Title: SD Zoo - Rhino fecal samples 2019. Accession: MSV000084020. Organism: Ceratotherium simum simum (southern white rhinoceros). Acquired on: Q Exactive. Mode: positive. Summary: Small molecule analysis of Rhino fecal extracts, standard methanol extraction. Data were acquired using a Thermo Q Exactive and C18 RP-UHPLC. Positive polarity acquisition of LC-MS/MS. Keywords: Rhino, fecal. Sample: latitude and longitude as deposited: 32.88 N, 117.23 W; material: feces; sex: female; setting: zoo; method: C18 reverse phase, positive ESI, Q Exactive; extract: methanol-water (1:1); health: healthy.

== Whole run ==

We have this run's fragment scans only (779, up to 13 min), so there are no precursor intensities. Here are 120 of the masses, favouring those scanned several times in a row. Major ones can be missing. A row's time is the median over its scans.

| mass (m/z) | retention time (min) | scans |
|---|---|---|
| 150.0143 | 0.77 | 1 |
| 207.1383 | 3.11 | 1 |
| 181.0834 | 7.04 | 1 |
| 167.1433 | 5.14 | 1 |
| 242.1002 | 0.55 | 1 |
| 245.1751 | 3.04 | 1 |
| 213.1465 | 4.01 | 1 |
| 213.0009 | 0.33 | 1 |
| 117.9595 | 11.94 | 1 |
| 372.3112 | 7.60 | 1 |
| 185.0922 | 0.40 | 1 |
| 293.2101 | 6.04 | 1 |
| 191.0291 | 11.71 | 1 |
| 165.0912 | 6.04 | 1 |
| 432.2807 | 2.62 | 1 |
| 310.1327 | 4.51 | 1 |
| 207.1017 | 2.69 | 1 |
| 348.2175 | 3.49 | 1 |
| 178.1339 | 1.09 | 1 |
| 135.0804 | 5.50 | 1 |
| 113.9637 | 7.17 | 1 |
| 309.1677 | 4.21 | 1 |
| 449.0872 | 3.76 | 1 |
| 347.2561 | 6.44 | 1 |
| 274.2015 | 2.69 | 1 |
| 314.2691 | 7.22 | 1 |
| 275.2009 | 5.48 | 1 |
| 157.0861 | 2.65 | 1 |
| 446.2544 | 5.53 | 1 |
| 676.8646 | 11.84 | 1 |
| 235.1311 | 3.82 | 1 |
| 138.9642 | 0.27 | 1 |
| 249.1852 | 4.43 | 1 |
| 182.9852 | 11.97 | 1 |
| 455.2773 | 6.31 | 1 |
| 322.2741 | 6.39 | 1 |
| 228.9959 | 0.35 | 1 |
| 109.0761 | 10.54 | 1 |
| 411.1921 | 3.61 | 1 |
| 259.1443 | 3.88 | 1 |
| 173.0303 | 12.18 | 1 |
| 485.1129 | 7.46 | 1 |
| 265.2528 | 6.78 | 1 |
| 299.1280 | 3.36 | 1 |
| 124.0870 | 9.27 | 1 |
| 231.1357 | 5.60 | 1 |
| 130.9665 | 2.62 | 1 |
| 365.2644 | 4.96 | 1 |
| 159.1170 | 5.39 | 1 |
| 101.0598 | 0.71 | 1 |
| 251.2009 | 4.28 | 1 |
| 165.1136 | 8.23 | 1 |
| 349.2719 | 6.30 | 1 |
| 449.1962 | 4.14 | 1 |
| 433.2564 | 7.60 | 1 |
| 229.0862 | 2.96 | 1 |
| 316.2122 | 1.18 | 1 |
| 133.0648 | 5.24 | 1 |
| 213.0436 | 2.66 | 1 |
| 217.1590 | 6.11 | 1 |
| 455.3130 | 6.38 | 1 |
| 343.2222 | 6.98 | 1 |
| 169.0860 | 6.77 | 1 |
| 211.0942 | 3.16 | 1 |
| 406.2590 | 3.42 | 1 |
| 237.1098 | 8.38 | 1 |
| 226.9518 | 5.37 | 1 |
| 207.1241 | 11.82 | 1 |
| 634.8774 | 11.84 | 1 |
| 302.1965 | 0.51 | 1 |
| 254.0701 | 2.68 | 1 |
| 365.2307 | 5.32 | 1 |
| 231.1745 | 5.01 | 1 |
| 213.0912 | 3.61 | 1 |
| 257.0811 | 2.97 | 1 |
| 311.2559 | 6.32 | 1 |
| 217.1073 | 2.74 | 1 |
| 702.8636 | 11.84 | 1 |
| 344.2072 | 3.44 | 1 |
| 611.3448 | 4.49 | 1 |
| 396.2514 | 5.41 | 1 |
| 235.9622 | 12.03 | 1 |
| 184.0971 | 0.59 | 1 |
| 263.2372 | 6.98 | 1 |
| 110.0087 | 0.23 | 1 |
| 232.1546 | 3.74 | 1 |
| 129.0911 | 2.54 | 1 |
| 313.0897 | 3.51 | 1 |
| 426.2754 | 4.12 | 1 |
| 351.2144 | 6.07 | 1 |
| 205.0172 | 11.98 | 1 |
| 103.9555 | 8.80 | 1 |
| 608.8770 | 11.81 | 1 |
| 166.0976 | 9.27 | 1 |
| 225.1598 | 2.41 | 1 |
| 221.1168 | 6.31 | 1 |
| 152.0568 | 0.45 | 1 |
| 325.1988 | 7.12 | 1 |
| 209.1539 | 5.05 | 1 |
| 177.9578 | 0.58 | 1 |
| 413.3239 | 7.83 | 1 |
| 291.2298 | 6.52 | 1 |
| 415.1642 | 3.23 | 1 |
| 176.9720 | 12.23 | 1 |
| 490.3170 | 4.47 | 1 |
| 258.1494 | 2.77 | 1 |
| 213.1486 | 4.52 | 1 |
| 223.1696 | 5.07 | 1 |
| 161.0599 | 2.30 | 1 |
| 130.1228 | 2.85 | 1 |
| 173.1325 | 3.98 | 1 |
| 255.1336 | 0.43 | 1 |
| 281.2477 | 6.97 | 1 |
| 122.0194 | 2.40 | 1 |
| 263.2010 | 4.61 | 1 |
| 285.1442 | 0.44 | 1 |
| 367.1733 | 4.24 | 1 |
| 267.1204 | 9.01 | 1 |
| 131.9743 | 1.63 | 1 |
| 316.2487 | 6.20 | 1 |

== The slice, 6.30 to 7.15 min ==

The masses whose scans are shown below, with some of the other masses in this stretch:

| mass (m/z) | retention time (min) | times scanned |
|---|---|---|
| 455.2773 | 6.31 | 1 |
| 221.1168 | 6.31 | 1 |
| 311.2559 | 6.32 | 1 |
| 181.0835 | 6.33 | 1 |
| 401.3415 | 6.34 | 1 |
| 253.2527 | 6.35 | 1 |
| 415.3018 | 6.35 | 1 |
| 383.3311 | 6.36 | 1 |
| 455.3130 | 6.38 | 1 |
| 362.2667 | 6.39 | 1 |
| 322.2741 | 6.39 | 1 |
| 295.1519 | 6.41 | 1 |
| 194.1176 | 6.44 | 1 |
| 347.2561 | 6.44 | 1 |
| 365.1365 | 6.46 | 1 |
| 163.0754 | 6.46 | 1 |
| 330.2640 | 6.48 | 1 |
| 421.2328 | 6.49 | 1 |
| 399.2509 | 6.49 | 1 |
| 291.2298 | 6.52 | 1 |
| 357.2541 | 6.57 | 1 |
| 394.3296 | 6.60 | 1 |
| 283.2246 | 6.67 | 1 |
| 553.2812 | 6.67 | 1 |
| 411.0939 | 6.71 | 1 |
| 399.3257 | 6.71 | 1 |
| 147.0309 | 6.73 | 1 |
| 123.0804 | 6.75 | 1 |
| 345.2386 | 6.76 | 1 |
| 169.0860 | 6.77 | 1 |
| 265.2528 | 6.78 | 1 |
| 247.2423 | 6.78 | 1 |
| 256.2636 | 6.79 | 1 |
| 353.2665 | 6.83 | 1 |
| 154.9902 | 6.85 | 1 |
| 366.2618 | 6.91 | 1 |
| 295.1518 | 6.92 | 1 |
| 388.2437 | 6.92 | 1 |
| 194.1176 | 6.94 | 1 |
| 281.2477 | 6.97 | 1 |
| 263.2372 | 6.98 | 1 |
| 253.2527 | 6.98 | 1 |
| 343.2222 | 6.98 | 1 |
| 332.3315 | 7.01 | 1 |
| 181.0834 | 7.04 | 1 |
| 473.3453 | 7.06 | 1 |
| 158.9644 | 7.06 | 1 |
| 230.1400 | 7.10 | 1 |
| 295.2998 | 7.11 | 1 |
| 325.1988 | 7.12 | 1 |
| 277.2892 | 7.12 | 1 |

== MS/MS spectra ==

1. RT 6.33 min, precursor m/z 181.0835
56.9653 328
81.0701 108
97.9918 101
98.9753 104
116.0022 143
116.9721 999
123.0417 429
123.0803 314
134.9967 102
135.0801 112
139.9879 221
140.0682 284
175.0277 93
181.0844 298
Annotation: Ion formula probably C8H14NaO3+. The call may need more than this one scan. Some main peaks are unassigned, so the spectrum may be mixed.

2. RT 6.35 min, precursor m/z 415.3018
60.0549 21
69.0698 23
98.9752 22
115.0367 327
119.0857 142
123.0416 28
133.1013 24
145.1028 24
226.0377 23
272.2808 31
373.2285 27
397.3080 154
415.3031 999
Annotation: Small ions: 133.1013 C10H13+, 119.0857 C9H11+, 69.0698 C5H9+.

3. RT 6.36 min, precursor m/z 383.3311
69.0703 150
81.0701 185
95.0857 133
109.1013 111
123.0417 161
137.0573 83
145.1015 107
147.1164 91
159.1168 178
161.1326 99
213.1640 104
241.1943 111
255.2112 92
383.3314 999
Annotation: Tentatively cholest-5-ene-3beta,7alpha,26-triol, CC(CO)CCCC(C)C1CCC2C3C(O)C=C4CC(O)CCC4(C)C3CCC12C or a related isomer (C27H46O3, [M+H-2H2O]+). (p = 0.51).
Possible structures (probability):
  cholest-5-ene-3beta,7alpha,26-triol, CC(CO)CCCC(C)C1CCC2C3C(O)C=C4CC(O)CCC4(C)C3CCC12C as [M+H-2H2O]+: 41%
  7-dehydrodesmosterol, CC(C)=CCCC(C)C1CCC2C3=CC=C4CC(O)CCC4(C)C3CCC21C as [M+H]+: 22%
  16alpha,27-dihydroxycholesterol, CC(CO)CCCC(C)C1C(O)CC2C3CC=C4CC(O)CCC4(C)C3CCC21C as [M+H-2H2O]+: 4%
  Dormantinol, CC(CO)CCC(O)C(C)C1CCC2C3CC=C4CC(O)CCC4(C)C3CCC12C as [M+H-2H2O]+: 3%
  Dihydroxycholesterol, CC(CCCC(C)C1CCC2C3CC=C4CC(O)CCC4(C)C3CCC12C)C(O)O as [M+H-2H2O]+: 3%
  not listed: 27%
Peak assignments:
  69.0703 C5H9+
  81.0701 C6H9+
  95.0857 C7H11+
  109.1013 C8H13+
  145.1015 C11H13+
  147.1164 C11H15+
  159.1168 C12H15+
  161.1326 C12H17+
  213.1640 C16H21+
  255.2112 C19H27+
  383.3314 C27H43O+ (precursor)

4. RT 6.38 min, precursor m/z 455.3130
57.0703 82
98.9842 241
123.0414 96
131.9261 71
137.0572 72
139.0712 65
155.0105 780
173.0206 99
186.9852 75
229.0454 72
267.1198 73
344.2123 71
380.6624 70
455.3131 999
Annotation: Likely formula C27H44O4 ([M+Na]+, ion C27H44NaO4+). Another ion of the same compound would help confirm this. (p = 0.82).
Peak assignments:
  57.0703 C4H9+
  123.0414 C5H8NaO2+
  137.0572 C6H10NaO2+
  173.0206 C8H6NaO3+
  455.3131 C27H44NaO4+ (precursor)

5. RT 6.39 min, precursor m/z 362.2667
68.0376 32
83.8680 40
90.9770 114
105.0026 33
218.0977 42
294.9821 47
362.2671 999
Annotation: The ion is C20H37NNaO3+. Another ion of the same compound would help confirm this.

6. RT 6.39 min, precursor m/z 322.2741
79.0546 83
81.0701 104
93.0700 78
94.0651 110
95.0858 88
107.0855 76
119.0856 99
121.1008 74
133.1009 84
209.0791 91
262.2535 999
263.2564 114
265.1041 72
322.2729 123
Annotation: Tentatively the lipid Cer 20:2;O2 (C20H37NO3, [M+H-H2O]+). (p = 0.53).
Peak assignments:
  79.0546 C6H7+
  81.0701 C6H9+
  93.0700 C7H9+
  94.0651 C6H8N+
  95.0858 C7H11+
  107.0855 C8H11+
  119.0856 C9H11+
  121.1008 C9H13+
  133.1009 C10H13+
  262.2535 C18H32N+ loss of C2H4O2
  322.2729 C20H36NO2+ (precursor)

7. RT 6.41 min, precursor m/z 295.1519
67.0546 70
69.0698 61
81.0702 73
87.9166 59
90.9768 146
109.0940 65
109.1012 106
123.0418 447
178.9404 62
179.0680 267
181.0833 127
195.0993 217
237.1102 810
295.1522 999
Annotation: Likely formula C14H24O5 ([M+Na]+, ion C14H24NaO5+). (p = 0.80).
Possible structures for C14H24O5 [M+Na]+ (probability):
  CC(CC1COC(C)(C)O1)C1OC(C)(C)OC1C=O: 10%
  CC=CC1OC(C)(C)OC1C(O)C1COC(C)(C)O1: 5%
  not listed: 85%
Peak assignments:
  67.0546 C5H7+
  69.0698 C5H9+
  81.0702 C6H9+
  109.1012 C8H13+
  123.0418 C5H8NaO2+
  179.0680 C8H12NaO3+
  181.0833 C8H14NaO3+
  195.0993 C9H16NaO3+
  237.1102 C11H18NaO4+ loss of C3H6O
  295.1522 C14H24NaO5+ (precursor)

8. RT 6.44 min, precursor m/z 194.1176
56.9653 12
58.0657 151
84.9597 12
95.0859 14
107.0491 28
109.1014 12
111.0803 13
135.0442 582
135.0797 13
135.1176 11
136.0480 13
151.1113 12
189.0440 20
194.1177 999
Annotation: [M]+ of C11H16NO2; best candidate, uncertain: (4-carboxyphenyl)methyl-trimethylazanium, C[N+](C)(C)Cc1ccc(C(=O)O)cc1. (p = 0.57).
Possible structures for C11H16NO2 [M]+ (probability):
  (4-carboxyphenyl)methyl-trimethylazanium, C[N+](C)(C)Cc1ccc(C(=O)O)cc1: 57%
  (3-carboxyphenyl)methyl-trimethylazanium, C[N+](C)(C)Cc1cccc(C(=O)O)c1: 6%
  not listed: 37%
Peak assignments:
  58.0657 C3H8N+
  107.0491 C7H7O+ loss of C4H9NO
  135.0442 C8H7O2+ loss of C3H9N
  194.1177 C11H16NO2+ (precursor)

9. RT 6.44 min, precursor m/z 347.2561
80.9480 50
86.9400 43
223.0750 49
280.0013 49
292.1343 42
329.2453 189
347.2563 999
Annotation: Ion formula probably C20H36NaO3+. This scan alone may not settle the call.

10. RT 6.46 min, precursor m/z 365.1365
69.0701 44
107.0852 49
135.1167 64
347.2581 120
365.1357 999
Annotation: Ion formula probably C20H22NaO5+. This scan alone may not settle the call. (p = 0.70).
Peak assignments:
  69.0701 C5H9+
  107.0852 C8H11+
  135.1167 C10H15+
  365.1357 C20H22NaO5+ (precursor)

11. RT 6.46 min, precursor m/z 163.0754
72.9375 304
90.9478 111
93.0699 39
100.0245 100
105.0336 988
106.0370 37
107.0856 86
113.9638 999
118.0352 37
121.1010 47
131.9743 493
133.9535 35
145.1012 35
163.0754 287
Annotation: The ion is C10H11O2+. Some main peaks are unassigned, so the spectrum may be mixed.

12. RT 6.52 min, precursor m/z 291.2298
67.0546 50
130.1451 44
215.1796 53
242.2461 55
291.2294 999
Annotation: The ion is C17H32NaO2+. Another ion of the same compound would help confirm this.

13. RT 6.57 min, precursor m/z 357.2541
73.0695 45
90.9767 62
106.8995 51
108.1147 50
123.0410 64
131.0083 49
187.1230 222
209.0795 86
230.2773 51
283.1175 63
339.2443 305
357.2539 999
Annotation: Ion formula probably C22H33N2O2+. This scan alone may not settle the call. (p = 0.90).
Peak assignments:
  187.1230 C12H15N2+
  339.2443 C22H31N2O+ loss of H2O
  357.2539 C22H33N2O2+ (precursor)

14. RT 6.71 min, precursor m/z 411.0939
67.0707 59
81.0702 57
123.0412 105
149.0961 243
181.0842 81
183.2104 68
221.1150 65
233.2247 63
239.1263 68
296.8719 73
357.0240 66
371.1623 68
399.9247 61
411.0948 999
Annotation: Small ions: 149.0961 C10H13O+, 81.0702 C6H9+.

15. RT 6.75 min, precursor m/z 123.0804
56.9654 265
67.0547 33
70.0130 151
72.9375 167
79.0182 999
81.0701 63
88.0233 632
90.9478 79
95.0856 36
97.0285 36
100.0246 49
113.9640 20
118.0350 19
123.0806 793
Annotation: Likely formula C8H10O ([M+H]+, ion C8H11O+).

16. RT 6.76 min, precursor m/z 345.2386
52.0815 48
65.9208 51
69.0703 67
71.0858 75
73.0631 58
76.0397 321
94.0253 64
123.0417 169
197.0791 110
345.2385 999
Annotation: Small ions: 76.0397 C2H6NO2+, 71.0858 C5H11+, 69.0703 C5H9+.

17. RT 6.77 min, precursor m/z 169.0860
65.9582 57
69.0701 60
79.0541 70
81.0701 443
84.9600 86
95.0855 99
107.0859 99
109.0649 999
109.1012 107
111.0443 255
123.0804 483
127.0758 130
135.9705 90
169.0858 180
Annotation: Likely formula C9H12O3 ([M+H]+, ion C9H13O3+). (p = 0.93).
Possible structures for C9H12O3 [M+H]+ (probability):
  3-methyl-2-(3-oxobutyl)-2H-furan-5-one, CC(=O)CCC1OC(=O)C=C1C: 40%
  3,5-dimethyl-5-(2-oxopropyl)furan-2-one, CC(=O)CC1(C)C=C(C)C(=O)O1: 10%
  CC(=O)CCC1=C(C)COC1=O (in silico): 5%
  not listed: 45%
Peak assignments:
  69.0701 C5H9+
  79.0541 C6H7+ loss of C3H6O3
  81.0701 C6H9+ loss of C3H4O3
  95.0855 C7H11+ loss of C2H2O3
  107.0859 C8H11+ loss of CH2O3
  109.0649 C7H9O+ loss of C2H4O2
  111.0443 C6H7O2+ loss of C3H6O
  123.0804 C8H11O+ loss of CH2O2
  127.0758 C7H11O2+ loss of C2H2O
  169.0858 C9H13O3+ (precursor)

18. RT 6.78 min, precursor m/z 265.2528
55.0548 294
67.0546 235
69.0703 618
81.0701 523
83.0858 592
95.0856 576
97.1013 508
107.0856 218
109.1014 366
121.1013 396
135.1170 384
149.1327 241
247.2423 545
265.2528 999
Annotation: FA 18:1, C18H34O2, [M+H-H2O]+ (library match). Double-bond position and branching are not determined.
Peak assignments:
  55.0548 C4H7+
  67.0546 C5H7+
  69.0703 C5H9+
  81.0701 C6H9+
  83.0858 C6H11+
  95.0856 C7H11+
  97.1013 C7H13+
  107.0856 C8H11+
  109.1014 C8H13+
  121.1013 C9H13+
  135.1170 C10H15+
  149.1327 C11H17+
  247.2423 C18H31+ loss of H2O
  265.2528 C18H33O+ (precursor)

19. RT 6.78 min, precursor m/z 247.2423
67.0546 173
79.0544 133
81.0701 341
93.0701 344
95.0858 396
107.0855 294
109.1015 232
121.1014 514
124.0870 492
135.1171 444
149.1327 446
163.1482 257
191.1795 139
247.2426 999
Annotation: Appears at about the same time as scan 18, and together they fit one molecule, C18H34O2, as [M+H-H2O]+ there and [M+H-2H2O]+ here. That would make the ion C18H31+.
Peak assignments:
  67.0546 C5H7+
  79.0544 C6H7+
  81.0701 C6H9+
  93.0701 C7H9+
  95.0858 C7H11+
  107.0855 C8H11+
  109.1015 C8H13+
  121.1014 C9H13+
  135.1171 C10H15+
  149.1327 C11H17+ loss of C7H14
  163.1482 C12H19+ loss of C6H12
  191.1795 C14H23+ loss of C4H8
  247.2426 C18H31+ (precursor)

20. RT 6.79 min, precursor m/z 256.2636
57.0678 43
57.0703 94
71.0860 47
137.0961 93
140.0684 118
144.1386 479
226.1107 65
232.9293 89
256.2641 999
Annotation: Likely formula C16H33NO ([M+H]+, ion C16H34NO+). (p = 0.95).
Possible structures for C16H33NO [M+H]+ (probability):
  N-(6-methylheptyl)octanamide, CCCCCCCC(=O)NCCCCCC(C)C: 39%
  N-octyloctanamide, CCCCCCCCNC(=O)CCCCCCC: 3%
  not listed: 58%
Peak assignments:
  57.0703 C4H9+
  71.0860 C5H11+
  144.1386 C8H18NO+
  256.2641 C16H34NO+ (precursor)

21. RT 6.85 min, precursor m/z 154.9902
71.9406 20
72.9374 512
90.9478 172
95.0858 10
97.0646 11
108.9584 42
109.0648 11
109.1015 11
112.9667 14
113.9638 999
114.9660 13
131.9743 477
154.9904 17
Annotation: Reads as inorganic or metal-containing ion. (p = 0.80)

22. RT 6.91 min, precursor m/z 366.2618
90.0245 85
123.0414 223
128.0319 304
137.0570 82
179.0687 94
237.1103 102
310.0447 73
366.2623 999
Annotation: [M+Na]+ of C19H37NO4; probably Ser-C16:0, CCCCCCCCCCCCCCCC(=O)NC(CO)C(=O)O or a near isomer. (p = 0.71).
Peak assignments:
  123.0414 C5H8NaO2+
  128.0319 C3H7NNaO3+
  137.0570 C6H10NaO2+
  179.0687 C8H12NaO3+
  237.1103 C11H18NaO4+
  366.2623 C19H37NNaO4+ (precursor)

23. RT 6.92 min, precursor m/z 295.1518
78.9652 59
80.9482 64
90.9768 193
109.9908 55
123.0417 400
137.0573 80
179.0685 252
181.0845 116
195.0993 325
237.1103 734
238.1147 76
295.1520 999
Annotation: Likely formula C14H24O5 ([M+Na]+, ion C14H24NaO5+). (p = 0.81).
Possible structures for C14H24O5 [M+Na]+ (probability):
  CC(CC1COC(C)(C)O1)C1OC(C)(C)OC1C=O: 10%
  CC=CC1OC(C)(C)OC1C(O)C1COC(C)(C)O1: 5%
  not listed: 85%
Peak assignments:
  123.0417 C5H8NaO2+
  137.0573 C6H10NaO2+
  179.0685 C8H12NaO3+
  181.0845 C8H14NaO3+
  195.0993 C9H16NaO3+
  237.1103 C11H18NaO4+ loss of C3H6O
  295.1520 C14H24NaO5+ (precursor)

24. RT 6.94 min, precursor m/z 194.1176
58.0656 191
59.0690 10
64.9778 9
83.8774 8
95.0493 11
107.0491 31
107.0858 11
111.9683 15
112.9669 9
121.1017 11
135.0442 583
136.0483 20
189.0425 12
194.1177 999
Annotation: [M]+ of C11H16NO2; best candidate, uncertain: (4-carboxyphenyl)methyl-trimethylazanium, C[N+](C)(C)Cc1ccc(C(=O)O)cc1. (p = 0.58).
Possible structures for C11H16NO2 [M]+ (probability):
  (4-carboxyphenyl)methyl-trimethylazanium, C[N+](C)(C)Cc1ccc(C(=O)O)cc1: 58%
  (3-carboxyphenyl)methyl-trimethylazanium, C[N+](C)(C)Cc1cccc(C(=O)O)c1: 6%
  not listed: 36%
Peak assignments:
  58.0656 C3H8N+
  107.0491 C7H7O+ loss of C4H9NO
  135.0442 C8H7O2+ loss of C3H9N
  194.1177 C11H16NO2+ (precursor)

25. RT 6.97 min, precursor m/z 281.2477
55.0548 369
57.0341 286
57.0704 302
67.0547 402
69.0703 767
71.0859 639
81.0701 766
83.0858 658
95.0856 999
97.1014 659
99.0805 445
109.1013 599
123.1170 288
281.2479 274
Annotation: The ion is C18H33O2+. (p = 1.00). Class: Fatty Acyls.
Peak assignments:
  55.0548 C4H7+
  57.0341 C3H5O+
  57.0704 C4H9+
  67.0547 C5H7+
  69.0703 C5H9+
  71.0859 C5H11+
  81.0701 C6H9+
  83.0858 C6H11+
  95.0856 C7H11+
  97.1014 C7H13+
  99.0805 C6H11O+
  109.1013 C8H13+
  123.1170 C9H15+
  281.2479 C18H33O2+ (precursor)

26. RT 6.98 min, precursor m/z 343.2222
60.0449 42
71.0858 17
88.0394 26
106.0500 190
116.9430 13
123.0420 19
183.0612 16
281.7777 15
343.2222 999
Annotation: Candidate ion formulas, none certain: C17H31N2O5+ 0.17. Small ions: 106.0500 C3H8NO3+, 88.0394 C3H6NO2+, 71.0858 C5H11+, 60.0449 C2H6NO+.

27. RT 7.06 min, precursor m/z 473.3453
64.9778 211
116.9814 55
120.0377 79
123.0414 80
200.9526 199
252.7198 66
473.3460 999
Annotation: Ion formula probably C24H50NaO7+. Another ion of the same compound would help confirm this.

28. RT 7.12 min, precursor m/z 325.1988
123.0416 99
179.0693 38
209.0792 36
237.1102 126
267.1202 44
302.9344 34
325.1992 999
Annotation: Likely formula C16H30O5 ([M+Na]+, ion C16H30NaO5+). (p = 0.70).
Peak assignments:
  123.0416 C5H8NaO2+
  209.0792 C9H14NaO4+
  237.1102 C11H18NaO4+ loss of C5H12O
  267.1202 C12H20NaO5+ loss of C4H10
  325.1992 C16H30NaO5+ (precursor)

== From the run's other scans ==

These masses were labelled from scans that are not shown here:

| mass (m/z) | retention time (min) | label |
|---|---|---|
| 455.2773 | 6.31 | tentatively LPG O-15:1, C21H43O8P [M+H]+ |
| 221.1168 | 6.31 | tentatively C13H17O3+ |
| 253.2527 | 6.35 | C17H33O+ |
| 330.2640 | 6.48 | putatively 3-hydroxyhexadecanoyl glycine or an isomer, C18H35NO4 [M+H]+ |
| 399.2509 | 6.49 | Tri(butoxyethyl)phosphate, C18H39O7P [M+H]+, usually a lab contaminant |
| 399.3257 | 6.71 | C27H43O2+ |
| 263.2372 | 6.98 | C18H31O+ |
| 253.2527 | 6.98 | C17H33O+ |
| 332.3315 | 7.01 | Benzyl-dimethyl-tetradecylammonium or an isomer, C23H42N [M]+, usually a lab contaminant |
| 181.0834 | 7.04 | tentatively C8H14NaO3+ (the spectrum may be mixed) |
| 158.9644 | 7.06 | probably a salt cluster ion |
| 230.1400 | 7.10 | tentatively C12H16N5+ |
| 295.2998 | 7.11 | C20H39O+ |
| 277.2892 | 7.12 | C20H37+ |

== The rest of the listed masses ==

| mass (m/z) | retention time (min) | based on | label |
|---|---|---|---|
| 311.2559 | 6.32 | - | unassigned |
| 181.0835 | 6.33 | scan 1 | tentatively C8H14NaO3+ (the spectrum may be mixed) |
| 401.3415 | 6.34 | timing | probably [M+H-H2O]+ of the molecule that gives 383.3311 (tentatively cholest-5-ene-3beta,7alpha,26-triol or an isomer) |
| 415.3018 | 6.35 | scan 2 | unassigned |
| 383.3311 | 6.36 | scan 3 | tentatively cholest-5-ene-3beta,7alpha,26-triol or an isomer, C27H46O3 [M+H-2H2O]+ |
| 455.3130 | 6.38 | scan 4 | probably C27H44O4 [M+Na]+ |
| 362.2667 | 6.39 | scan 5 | probably C20H37NNaO3+ |
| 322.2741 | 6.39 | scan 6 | tentatively Cer 20:2;O2, C20H37NO3 [M+H-H2O]+ |
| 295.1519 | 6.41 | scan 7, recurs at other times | probably C14H24O5 [M+Na]+ (perhaps background, or a peak's tail) |
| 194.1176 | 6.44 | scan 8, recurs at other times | tentatively (4-carboxyphenyl)methyl-trimethylazanium, C11H16NO2 [M]+, usually a lab contaminant (perhaps background, or a peak's tail) |
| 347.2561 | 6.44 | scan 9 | tentatively C20H36NaO3+ |
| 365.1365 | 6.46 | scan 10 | tentatively C20H22NaO5+ |
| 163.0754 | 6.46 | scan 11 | probably C10H11O2+ (the spectrum may be mixed) |
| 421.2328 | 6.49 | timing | probably [M+Na]+ of the molecule that gives 399.2509 (Tri(butoxyethyl)phosphate), usually a lab contaminant |
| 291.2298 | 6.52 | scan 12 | probably C17H32NaO2+ |
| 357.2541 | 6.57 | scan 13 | tentatively C22H33N2O2+ |
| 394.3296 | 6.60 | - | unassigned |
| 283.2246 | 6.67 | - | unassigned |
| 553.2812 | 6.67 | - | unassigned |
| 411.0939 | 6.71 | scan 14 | unassigned |
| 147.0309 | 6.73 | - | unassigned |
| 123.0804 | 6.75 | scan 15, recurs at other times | probably C8H10O [M+H]+ (perhaps background, or a peak's tail) |
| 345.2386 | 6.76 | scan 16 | unassigned |
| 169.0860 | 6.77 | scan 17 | probably C9H12O3 [M+H]+ |
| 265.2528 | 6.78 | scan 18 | putatively FA 18:1, C18H34O2 [M+H-H2O]+ |
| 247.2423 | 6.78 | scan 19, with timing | probably [M+H-2H2O]+ of the molecule that gives 265.2528 (putatively FA 18:1) |
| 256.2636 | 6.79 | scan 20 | probably C16H33NO [M+H]+ |
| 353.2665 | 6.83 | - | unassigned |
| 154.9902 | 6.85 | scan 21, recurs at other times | probably an inorganic or metal-containing ion (perhaps background, or a peak's tail) |
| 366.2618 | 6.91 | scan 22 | likely Ser-C16:0 or an isomer, C19H37NO4 [M+Na]+ |
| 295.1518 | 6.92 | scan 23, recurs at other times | probably C14H24O5 [M+Na]+ (perhaps background, or a peak's tail) |
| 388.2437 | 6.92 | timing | probably [M+2Na-H]+ of the molecule that gives 366.2618 (likely Ser-C16:0 or an isomer) |
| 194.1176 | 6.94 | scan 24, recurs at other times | tentatively (4-carboxyphenyl)methyl-trimethylazanium, C11H16NO2 [M]+, usually a lab contaminant (perhaps background, or a peak's tail) |
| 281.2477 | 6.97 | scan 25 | C18H33O2+ |
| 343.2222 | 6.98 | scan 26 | unassigned |
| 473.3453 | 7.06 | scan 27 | tentatively C24H50NaO7+ |
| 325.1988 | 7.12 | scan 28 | probably C16H30O5 [M+Na]+ |

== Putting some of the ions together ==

- At 6.36 min, 2 masses probably come from one molecule, tentatively cholest-5-ene-3beta,7alpha,26-triol or an isomer (C27H46O3): 383.3311 [M+H-2H2O]+ and 401.3415 [M+H-H2O]+.
- At 6.49 min, 2 masses probably come from one molecule, Tri(butoxyethyl)phosphate (C18H39O7P), usually a lab contaminant: 399.2509 [M+H]+ and 421.2328 [M+Na]+.
- At 6.78 min, 2 masses probably come from one molecule, putatively FA 18:1 (C18H34O2): 265.2528 [M+H-H2O]+ and 247.2423 [M+H-2H2O]+.
- At 6.91 min, 2 masses probably come from one molecule, likely Ser-C16:0 or an isomer (C19H37NO4): 366.2618 [M+Na]+ and 388.2437 [M+2Na-H]+.